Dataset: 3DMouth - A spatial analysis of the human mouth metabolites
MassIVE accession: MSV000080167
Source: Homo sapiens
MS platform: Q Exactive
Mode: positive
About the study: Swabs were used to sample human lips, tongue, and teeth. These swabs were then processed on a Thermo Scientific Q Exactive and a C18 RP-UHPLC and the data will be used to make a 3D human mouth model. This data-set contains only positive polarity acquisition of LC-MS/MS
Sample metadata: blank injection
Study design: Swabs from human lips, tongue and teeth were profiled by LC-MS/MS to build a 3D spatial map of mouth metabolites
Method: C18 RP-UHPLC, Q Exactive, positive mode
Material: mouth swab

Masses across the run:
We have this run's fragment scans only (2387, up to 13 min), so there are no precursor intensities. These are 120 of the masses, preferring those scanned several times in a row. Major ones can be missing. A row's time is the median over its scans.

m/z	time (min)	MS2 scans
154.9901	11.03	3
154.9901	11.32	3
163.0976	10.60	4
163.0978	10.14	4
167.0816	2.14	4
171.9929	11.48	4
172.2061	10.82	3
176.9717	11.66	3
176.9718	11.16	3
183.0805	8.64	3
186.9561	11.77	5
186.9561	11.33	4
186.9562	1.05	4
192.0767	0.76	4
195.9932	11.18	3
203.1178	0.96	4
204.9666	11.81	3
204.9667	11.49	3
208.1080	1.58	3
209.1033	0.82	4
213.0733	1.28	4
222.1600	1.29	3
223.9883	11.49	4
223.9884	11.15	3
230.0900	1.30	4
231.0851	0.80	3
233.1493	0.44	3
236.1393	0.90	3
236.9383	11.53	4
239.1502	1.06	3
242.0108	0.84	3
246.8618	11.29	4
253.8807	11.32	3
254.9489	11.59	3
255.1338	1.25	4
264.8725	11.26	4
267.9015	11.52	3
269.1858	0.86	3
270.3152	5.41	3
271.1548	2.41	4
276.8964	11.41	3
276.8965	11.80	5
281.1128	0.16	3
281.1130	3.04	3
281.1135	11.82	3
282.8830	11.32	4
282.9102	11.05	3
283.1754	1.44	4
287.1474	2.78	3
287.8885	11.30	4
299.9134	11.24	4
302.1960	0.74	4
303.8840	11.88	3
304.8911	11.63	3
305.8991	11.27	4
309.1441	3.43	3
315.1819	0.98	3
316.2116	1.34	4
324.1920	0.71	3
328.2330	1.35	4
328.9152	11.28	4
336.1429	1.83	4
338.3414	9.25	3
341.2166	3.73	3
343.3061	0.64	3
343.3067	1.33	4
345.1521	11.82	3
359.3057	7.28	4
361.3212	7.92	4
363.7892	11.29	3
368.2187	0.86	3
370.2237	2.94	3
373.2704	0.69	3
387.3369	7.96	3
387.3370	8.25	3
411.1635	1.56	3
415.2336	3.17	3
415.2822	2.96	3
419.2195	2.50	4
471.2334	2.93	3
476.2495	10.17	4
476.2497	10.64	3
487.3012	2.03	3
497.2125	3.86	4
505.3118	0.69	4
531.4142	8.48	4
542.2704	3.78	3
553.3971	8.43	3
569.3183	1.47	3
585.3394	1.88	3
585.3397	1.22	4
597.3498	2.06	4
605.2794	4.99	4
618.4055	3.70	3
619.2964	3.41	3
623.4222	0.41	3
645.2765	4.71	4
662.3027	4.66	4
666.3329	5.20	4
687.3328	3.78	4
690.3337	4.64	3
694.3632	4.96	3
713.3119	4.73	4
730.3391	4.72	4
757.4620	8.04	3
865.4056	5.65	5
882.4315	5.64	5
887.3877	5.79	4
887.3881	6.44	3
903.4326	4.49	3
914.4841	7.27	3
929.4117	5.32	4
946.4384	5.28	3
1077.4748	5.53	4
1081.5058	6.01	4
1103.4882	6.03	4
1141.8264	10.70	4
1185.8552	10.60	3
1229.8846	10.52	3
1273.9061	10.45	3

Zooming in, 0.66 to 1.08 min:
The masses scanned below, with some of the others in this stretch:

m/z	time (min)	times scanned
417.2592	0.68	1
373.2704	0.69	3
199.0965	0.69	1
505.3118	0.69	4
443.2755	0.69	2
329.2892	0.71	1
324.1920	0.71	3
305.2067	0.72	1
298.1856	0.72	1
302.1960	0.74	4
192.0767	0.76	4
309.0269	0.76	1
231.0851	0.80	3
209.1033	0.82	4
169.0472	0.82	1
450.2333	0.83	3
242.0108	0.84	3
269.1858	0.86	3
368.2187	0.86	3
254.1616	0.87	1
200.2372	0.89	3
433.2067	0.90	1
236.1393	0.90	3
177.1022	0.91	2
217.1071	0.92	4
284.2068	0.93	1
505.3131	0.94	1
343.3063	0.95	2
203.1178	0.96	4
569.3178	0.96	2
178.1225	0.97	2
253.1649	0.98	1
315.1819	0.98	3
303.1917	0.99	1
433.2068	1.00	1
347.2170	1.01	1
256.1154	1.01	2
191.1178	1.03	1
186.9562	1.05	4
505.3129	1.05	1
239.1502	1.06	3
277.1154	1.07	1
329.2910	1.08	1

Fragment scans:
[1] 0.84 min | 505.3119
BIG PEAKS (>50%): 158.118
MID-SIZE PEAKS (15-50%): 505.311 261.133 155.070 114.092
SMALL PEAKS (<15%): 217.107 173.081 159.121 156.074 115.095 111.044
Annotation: Best ion formula, uncertain: C24H45N2O9+. Estimated probability 0.50.
Peak assignments:
  m/z 114.092 C6H12NO+
  m/z 158.118 C8H16NO2+
  m/z 261.133 C12H21O6+
  m/z 505.311 C24H45N2O9+ (precursor)

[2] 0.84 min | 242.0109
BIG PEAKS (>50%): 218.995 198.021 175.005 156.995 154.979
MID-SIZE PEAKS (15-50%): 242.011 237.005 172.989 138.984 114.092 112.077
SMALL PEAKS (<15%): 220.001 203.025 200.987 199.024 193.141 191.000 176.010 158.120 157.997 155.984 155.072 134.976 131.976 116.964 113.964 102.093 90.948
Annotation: Probably not a sample metabolite as such: iron adduct ion, FeC8H12NO4+. Estimated probability 0.91.

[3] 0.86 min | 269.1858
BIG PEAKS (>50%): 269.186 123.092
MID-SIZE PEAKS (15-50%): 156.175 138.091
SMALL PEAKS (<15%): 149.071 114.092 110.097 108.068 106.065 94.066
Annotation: Composition C14H25N2O3+; not identified further. This scan alone may not settle the call. Estimated probability 0.92.
Peak assignments:
  m/z 94.066 C6H8N+ (loss of C8H17NO3)
  m/z 106.065 C7H8N+ (loss of C7H17NO3)
  m/z 110.097 C7H12N+ (loss of C7H13NO3)
  m/z 114.092 C6H12NO+ (loss of C8H13NO2)
  m/z 123.092 C7H11N2+ (loss of C7H14O3)
  m/z 138.091 C8H12NO+ (loss of C6H13NO2)
  m/z 156.175 C10H22N+ (loss of C4H3NO3)
  m/z 269.186 C14H25N2O3+ (precursor)

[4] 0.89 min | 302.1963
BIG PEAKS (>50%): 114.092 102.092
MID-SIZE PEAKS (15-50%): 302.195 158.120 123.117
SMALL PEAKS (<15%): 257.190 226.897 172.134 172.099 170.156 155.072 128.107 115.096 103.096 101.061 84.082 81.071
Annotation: [M+H]+ of C15H27NO5; best candidate, uncertain: CC1(C)CC(OC(=O)CCC(=O)O)CC(C)(C)N1CCO. This scan alone may not settle the call. Estimated probability 0.56.
Peak assignments:
  m/z 101.061 C5H9O2+
  m/z 102.092 C5H12NO+
  m/z 114.092 C6H12NO+ (loss of C9H16O4)
  m/z 123.117 C9H15+ (loss of C6H13NO5)
  m/z 128.107 C7H14NO+ (loss of C8H14O4)
  m/z 158.120 C8H16NO2+ (loss of C7H12O3)
  m/z 172.099 C8H14NO3+ (loss of C7H14O2)
  m/z 302.195 C15H28NO5+ (precursor)
Chance of each structure for C15H27NO5 [M+H]+:
  CC1(C)CC(OC(=O)CCC(=O)O)CC(C)(C)N1CCO (56%)
  CC1(C)CC(O)CC(C)(C)N1CCOC(=O)CCC(=O)O (4%)
  CCON1C(C)(C)CC(OC(=O)CCC(=O)O)CC1(C)C (3%)
  CC(O)N1C(C)(C)CC(OC(=O)CCC(=O)O)CC1(C)C (3%)
  not listed (34%)

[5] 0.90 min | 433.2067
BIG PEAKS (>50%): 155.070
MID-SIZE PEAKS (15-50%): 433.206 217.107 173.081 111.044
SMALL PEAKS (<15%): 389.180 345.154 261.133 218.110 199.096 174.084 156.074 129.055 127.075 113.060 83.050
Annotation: [M+H]+ of C20H32O10; best candidate, uncertain: 1,4,7,14,17,20-hexaoxacyclohexacosane-8,13,21,26-tetrone, O=C1CCCCC(=O)OCCOCCOC(=O)CCCCC(=O)OCCOCCO1. Estimated probability 0.67.
Peak assignments:
  m/z 83.050 C5H7O+
  m/z 111.044 C6H7O2+
  m/z 127.075 C7H11O2+
  m/z 129.055 C6H9O3+
  m/z 217.107 C10H17O5+
  m/z 389.180 C18H29O9+ (loss of C2H4O)
  m/z 433.206 C20H33O10+ (precursor)
Chance of each structure for C20H32O10 [M+H]+:
  1,4,7,14,17,20-hexaoxacyclohexacosane-8,13,21,26-tetrone, O=C1CCCCC(=O)OCCOCCOC(=O)CCCCC(=O)OCCOCCO1 (67%)
  not listed (33%)

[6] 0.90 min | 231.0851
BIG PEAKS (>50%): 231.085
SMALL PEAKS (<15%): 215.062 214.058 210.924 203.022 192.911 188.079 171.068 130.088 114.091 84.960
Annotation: Best ion formula, uncertain: C9H12N4NaO2+. Estimated probability 0.57.
Peak assignments:
  m/z 114.091 C6H12NO+ (loss of C3N3NaO)
  m/z 171.068 C9H7N4+
  m/z 188.079 C8H11N3NaO+ (loss of HNCO)
  m/z 214.058 C9H9N3NaO2+ (loss of NH3)
  m/z 231.085 C9H12N4NaO2+ (precursor)

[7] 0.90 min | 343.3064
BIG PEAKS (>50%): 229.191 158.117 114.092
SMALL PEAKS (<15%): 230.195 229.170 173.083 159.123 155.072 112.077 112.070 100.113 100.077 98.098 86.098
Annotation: Small ions: 100.113 C6H14N+. Tentative formulas, best first: C18H39N4O2+, score 0.13.

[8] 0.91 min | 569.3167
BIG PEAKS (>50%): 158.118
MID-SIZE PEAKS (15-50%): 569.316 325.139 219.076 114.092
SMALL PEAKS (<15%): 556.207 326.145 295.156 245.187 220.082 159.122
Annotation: Best ion formula, uncertain: C27H45N4O9+. Estimated probability 0.50.
Peak assignments:
  m/z 114.092 C6H12NO+
  m/z 158.118 C8H16NO2+
  m/z 219.076 C11H11N2O3+
  m/z 245.187 C12H25N2O3+
  m/z 569.316 C27H45N4O9+ (precursor)

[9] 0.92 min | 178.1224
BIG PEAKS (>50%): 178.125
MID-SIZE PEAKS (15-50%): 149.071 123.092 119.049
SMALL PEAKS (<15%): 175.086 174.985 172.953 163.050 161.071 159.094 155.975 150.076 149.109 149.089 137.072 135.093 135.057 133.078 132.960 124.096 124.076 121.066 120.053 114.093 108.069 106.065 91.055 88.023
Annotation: Composition C11H16NO+; not identified further.

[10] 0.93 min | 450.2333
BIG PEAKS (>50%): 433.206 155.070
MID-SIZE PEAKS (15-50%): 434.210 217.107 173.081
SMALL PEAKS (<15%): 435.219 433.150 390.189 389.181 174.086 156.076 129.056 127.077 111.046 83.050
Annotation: [M+NH4]+ of C20H32O10, probably 1,4,7,14,17,20-hexaoxacyclohexacosane-8,13,21,26-tetrone, O=C1CCCCC(=O)OCCOCCOC(=O)CCCCC(=O)OCCOCCO1. Estimated probability 0.74.
Peak assignments:
  m/z 83.050 C5H7O+
  m/z 111.046 C6H7O2+
  m/z 127.077 C7H11O2+
  m/z 129.056 C6H9O3+
  m/z 217.107 C10H17O5+
  m/z 389.181 C18H29O9+ (loss of C2H7NO)
  m/z 433.206 C20H33O10+ (loss of NH3)
Chance of each structure for C20H32O10 [M+NH4]+:
  1,4,7,14,17,20-hexaoxacyclohexacosane-8,13,21,26-tetrone, O=C1CCCCC(=O)OCCOCCOC(=O)CCCCC(=O)OCCOCCO1 (74%)
  not listed (26%)

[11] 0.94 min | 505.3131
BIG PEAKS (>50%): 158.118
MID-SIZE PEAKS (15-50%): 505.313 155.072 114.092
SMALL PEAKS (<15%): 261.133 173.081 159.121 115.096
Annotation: Best ion formula, uncertain: C24H45N2O9+. Estimated probability 0.50.
Peak assignments:
  m/z 114.092 C6H12NO+
  m/z 158.118 C8H16NO2+
  m/z 261.133 C12H21O6+
  m/z 505.313 C24H45N2O9+ (precursor)

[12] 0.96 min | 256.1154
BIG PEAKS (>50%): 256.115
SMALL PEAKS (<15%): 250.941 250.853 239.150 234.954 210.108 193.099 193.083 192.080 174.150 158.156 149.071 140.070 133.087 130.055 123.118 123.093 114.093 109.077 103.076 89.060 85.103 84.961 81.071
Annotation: C10H19NNaO5+; most likely C10H19NO5 as [M+Na]+. No structure assigned. This scan alone may not settle the call. Estimated probability 0.84.
Peak assignments:
  m/z 81.071 C6H9+ (loss of C4H10NNaO5)
  m/z 85.103 C6H13+ (loss of C4H6NNaO5)
  m/z 89.060 C4H9O2+ (loss of C6H10NNaO3)
  m/z 103.076 C5H11O2+ (loss of C5H8NNaO3)
  m/z 114.093 C6H12NO+ (loss of C4H7NaO4)
  m/z 123.118 C9H15+ (loss of CH4NNaO5)
  m/z 133.087 C6H13O3+ (loss of C4H6NNaO2)
  m/z 193.083 C9H14NaO3+ (loss of CH5NO2)
  m/z 210.108 C9H17NNaO3+ (loss of CH2O2)
  m/z 256.115 C10H19NNaO5+ (precursor)

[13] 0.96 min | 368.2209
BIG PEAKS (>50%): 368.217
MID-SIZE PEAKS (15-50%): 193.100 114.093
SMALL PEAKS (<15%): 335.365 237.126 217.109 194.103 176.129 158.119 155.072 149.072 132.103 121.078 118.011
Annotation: Best ion formula, uncertain: C18H30N3O5+. Estimated probability 0.59.
Peak assignments:
  m/z 114.093 C6H12NO+
  m/z 121.078 C7H9N2+
  m/z 132.103 C6H14NO2+
  m/z 149.072 C8H9N2O+
  m/z 158.119 C8H16NO2+
  m/z 176.129 C8H18NO3+ (loss of C10H12N2O2)
  m/z 217.109 C10H17O5+ (loss of C8H13N3)
  m/z 368.217 C18H30N3O5+ (precursor)

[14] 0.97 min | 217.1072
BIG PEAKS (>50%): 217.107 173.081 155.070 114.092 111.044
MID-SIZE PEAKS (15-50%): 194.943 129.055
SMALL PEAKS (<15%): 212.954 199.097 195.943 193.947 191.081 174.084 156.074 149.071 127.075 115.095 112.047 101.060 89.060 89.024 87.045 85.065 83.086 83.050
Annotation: Best ion formula, uncertain: C10H17O5+. Estimated probability 0.78.
Peak assignments:
  m/z 83.050 C5H7O+ (loss of C5H10O4)
  m/z 89.060 C4H9O2+ (loss of C6H8O3)
  m/z 101.060 C5H9O2+ (loss of C5H8O3)
  m/z 111.044 C6H7O2+ (loss of C4H10O3)
  m/z 129.055 C6H9O3+ (loss of C4H8O2)
  m/z 199.097 C10H15O4+ (loss of H2O)
  m/z 217.107 C10H17O5+ (precursor)

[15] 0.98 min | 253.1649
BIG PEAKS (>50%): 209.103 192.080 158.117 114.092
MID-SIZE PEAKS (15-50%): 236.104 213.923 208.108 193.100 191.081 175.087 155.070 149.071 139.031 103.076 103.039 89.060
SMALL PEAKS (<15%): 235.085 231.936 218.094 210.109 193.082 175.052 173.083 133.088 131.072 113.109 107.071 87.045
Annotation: Composition C11H25O6+; not identified further. Much of the strong signal is not assigned to this ion.

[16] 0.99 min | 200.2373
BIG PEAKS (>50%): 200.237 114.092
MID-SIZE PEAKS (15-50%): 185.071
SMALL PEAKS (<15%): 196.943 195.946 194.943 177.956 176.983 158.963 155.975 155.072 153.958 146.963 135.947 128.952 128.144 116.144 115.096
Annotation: Best ion formula, uncertain: C13H30N+. Much of the strong signal is not assigned to this ion.

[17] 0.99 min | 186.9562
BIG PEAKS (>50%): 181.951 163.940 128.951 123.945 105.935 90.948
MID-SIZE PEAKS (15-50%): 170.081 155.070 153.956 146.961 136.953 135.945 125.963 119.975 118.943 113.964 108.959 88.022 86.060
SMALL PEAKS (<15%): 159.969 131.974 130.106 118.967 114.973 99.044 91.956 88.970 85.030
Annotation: Reads as inorganic or metal-containing ion. Estimated probability 0.80.

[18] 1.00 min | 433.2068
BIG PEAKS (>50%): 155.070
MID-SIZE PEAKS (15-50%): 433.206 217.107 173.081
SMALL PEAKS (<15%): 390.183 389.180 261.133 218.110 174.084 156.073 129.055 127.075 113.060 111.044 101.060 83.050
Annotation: [M+H]+ of C20H32O10; best candidate, uncertain: 1,4,7,14,17,20-hexaoxacyclohexacosane-8,13,21,26-tetrone, O=C1CCCCC(=O)OCCOCCOC(=O)CCCCC(=O)OCCOCCO1. Estimated probability 0.67.
Peak assignments:
  m/z 83.050 C5H7O+
  m/z 111.044 C6H7O2+
  m/z 127.075 C7H11O2+
  m/z 129.055 C6H9O3+
  m/z 217.107 C10H17O5+
  m/z 389.180 C18H29O9+ (loss of C2H4O)
  m/z 433.206 C20H33O10+ (precursor)
Chance of each structure for C20H32O10 [M+H]+:
  1,4,7,14,17,20-hexaoxacyclohexacosane-8,13,21,26-tetrone, O=C1CCCCC(=O)OCCOCCOC(=O)CCCCC(=O)OCCOCCO1 (67%)
  not listed (33%)

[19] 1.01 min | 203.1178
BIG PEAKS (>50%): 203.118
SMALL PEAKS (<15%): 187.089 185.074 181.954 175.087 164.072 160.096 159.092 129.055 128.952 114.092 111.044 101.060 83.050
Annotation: Best ion formula, uncertain: C12H15N2O+. Estimated probability 0.75.
Peak assignments:
  m/z 83.050 C5H7O+ (loss of C7H8N2)
  m/z 114.092 C6H12NO+ (loss of C6H3N)
  m/z 159.092 C10H11N2+ (loss of C2H4O)
  m/z 175.087 C10H11N2O+ (loss of C2H4)
  m/z 187.089 C11H11N2O+ (loss of CH4)
  m/z 203.118 C12H15N2O+ (precursor)

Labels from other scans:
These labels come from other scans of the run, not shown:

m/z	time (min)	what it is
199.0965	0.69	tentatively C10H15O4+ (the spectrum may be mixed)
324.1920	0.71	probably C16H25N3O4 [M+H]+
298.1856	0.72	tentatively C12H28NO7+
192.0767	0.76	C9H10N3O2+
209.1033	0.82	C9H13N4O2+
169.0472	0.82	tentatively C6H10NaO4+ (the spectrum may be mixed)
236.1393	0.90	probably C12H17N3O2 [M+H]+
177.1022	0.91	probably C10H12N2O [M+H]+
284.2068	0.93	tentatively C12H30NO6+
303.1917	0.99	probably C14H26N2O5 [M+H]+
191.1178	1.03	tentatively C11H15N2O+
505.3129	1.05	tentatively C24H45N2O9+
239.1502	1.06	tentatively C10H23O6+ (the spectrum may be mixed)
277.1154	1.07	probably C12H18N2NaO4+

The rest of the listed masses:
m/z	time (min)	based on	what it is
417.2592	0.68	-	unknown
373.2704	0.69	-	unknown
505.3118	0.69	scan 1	tentatively C24H45N2O9+
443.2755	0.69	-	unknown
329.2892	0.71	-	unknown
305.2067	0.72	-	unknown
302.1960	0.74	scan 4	tentatively CC1(C)CC(OC(=O)CCC(=O)O)CC(C)(C)N1CCO, C15H27NO5 [M+H]+, usually a lab contaminant
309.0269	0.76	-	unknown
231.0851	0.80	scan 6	tentatively C9H12N4NaO2+
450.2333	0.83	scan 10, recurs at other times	likely 1,4,7,14,17,20-hexaoxacyclohexacosane-8,13,21,26-tetrone, C20H32O10 [M+NH4]+, usually a lab contaminant (perhaps background, or a peak's tail)
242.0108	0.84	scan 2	probably an iron adduct ion
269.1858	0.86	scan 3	probably C14H25N2O3+
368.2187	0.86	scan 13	tentatively C18H30N3O5+
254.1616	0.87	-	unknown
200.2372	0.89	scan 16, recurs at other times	tentatively C13H30N+ (the spectrum may be mixed) (perhaps background, or a peak's tail)
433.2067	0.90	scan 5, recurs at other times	tentatively 1,4,7,14,17,20-hexaoxacyclohexacosane-8,13,21,26-tetrone, C20H32O10 [M+H]+, usually a lab contaminant (perhaps background, or a peak's tail)
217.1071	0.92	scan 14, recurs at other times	tentatively C10H17O5+ (perhaps background, or a peak's tail)
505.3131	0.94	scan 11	tentatively C24H45N2O9+
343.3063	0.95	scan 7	unknown
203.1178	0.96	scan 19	tentatively C12H15N2O+
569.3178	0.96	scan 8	tentatively C27H45N4O9+
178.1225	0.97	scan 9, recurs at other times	probably C11H16NO+ (perhaps background, or a peak's tail)
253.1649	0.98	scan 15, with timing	probably C11H25O6+ (the spectrum may be mixed), though it may just be [M+NH4]+ of the molecule that gives 236.1393 (C12H17N3O2)
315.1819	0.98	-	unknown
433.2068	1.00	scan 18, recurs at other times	tentatively 1,4,7,14,17,20-hexaoxacyclohexacosane-8,13,21,26-tetrone, C20H32O10 [M+H]+, usually a lab contaminant (perhaps background, or a peak's tail)
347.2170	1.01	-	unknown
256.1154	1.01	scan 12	probably C10H19NO5 [M+Na]+
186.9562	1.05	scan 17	probably an inorganic or metal-containing ion
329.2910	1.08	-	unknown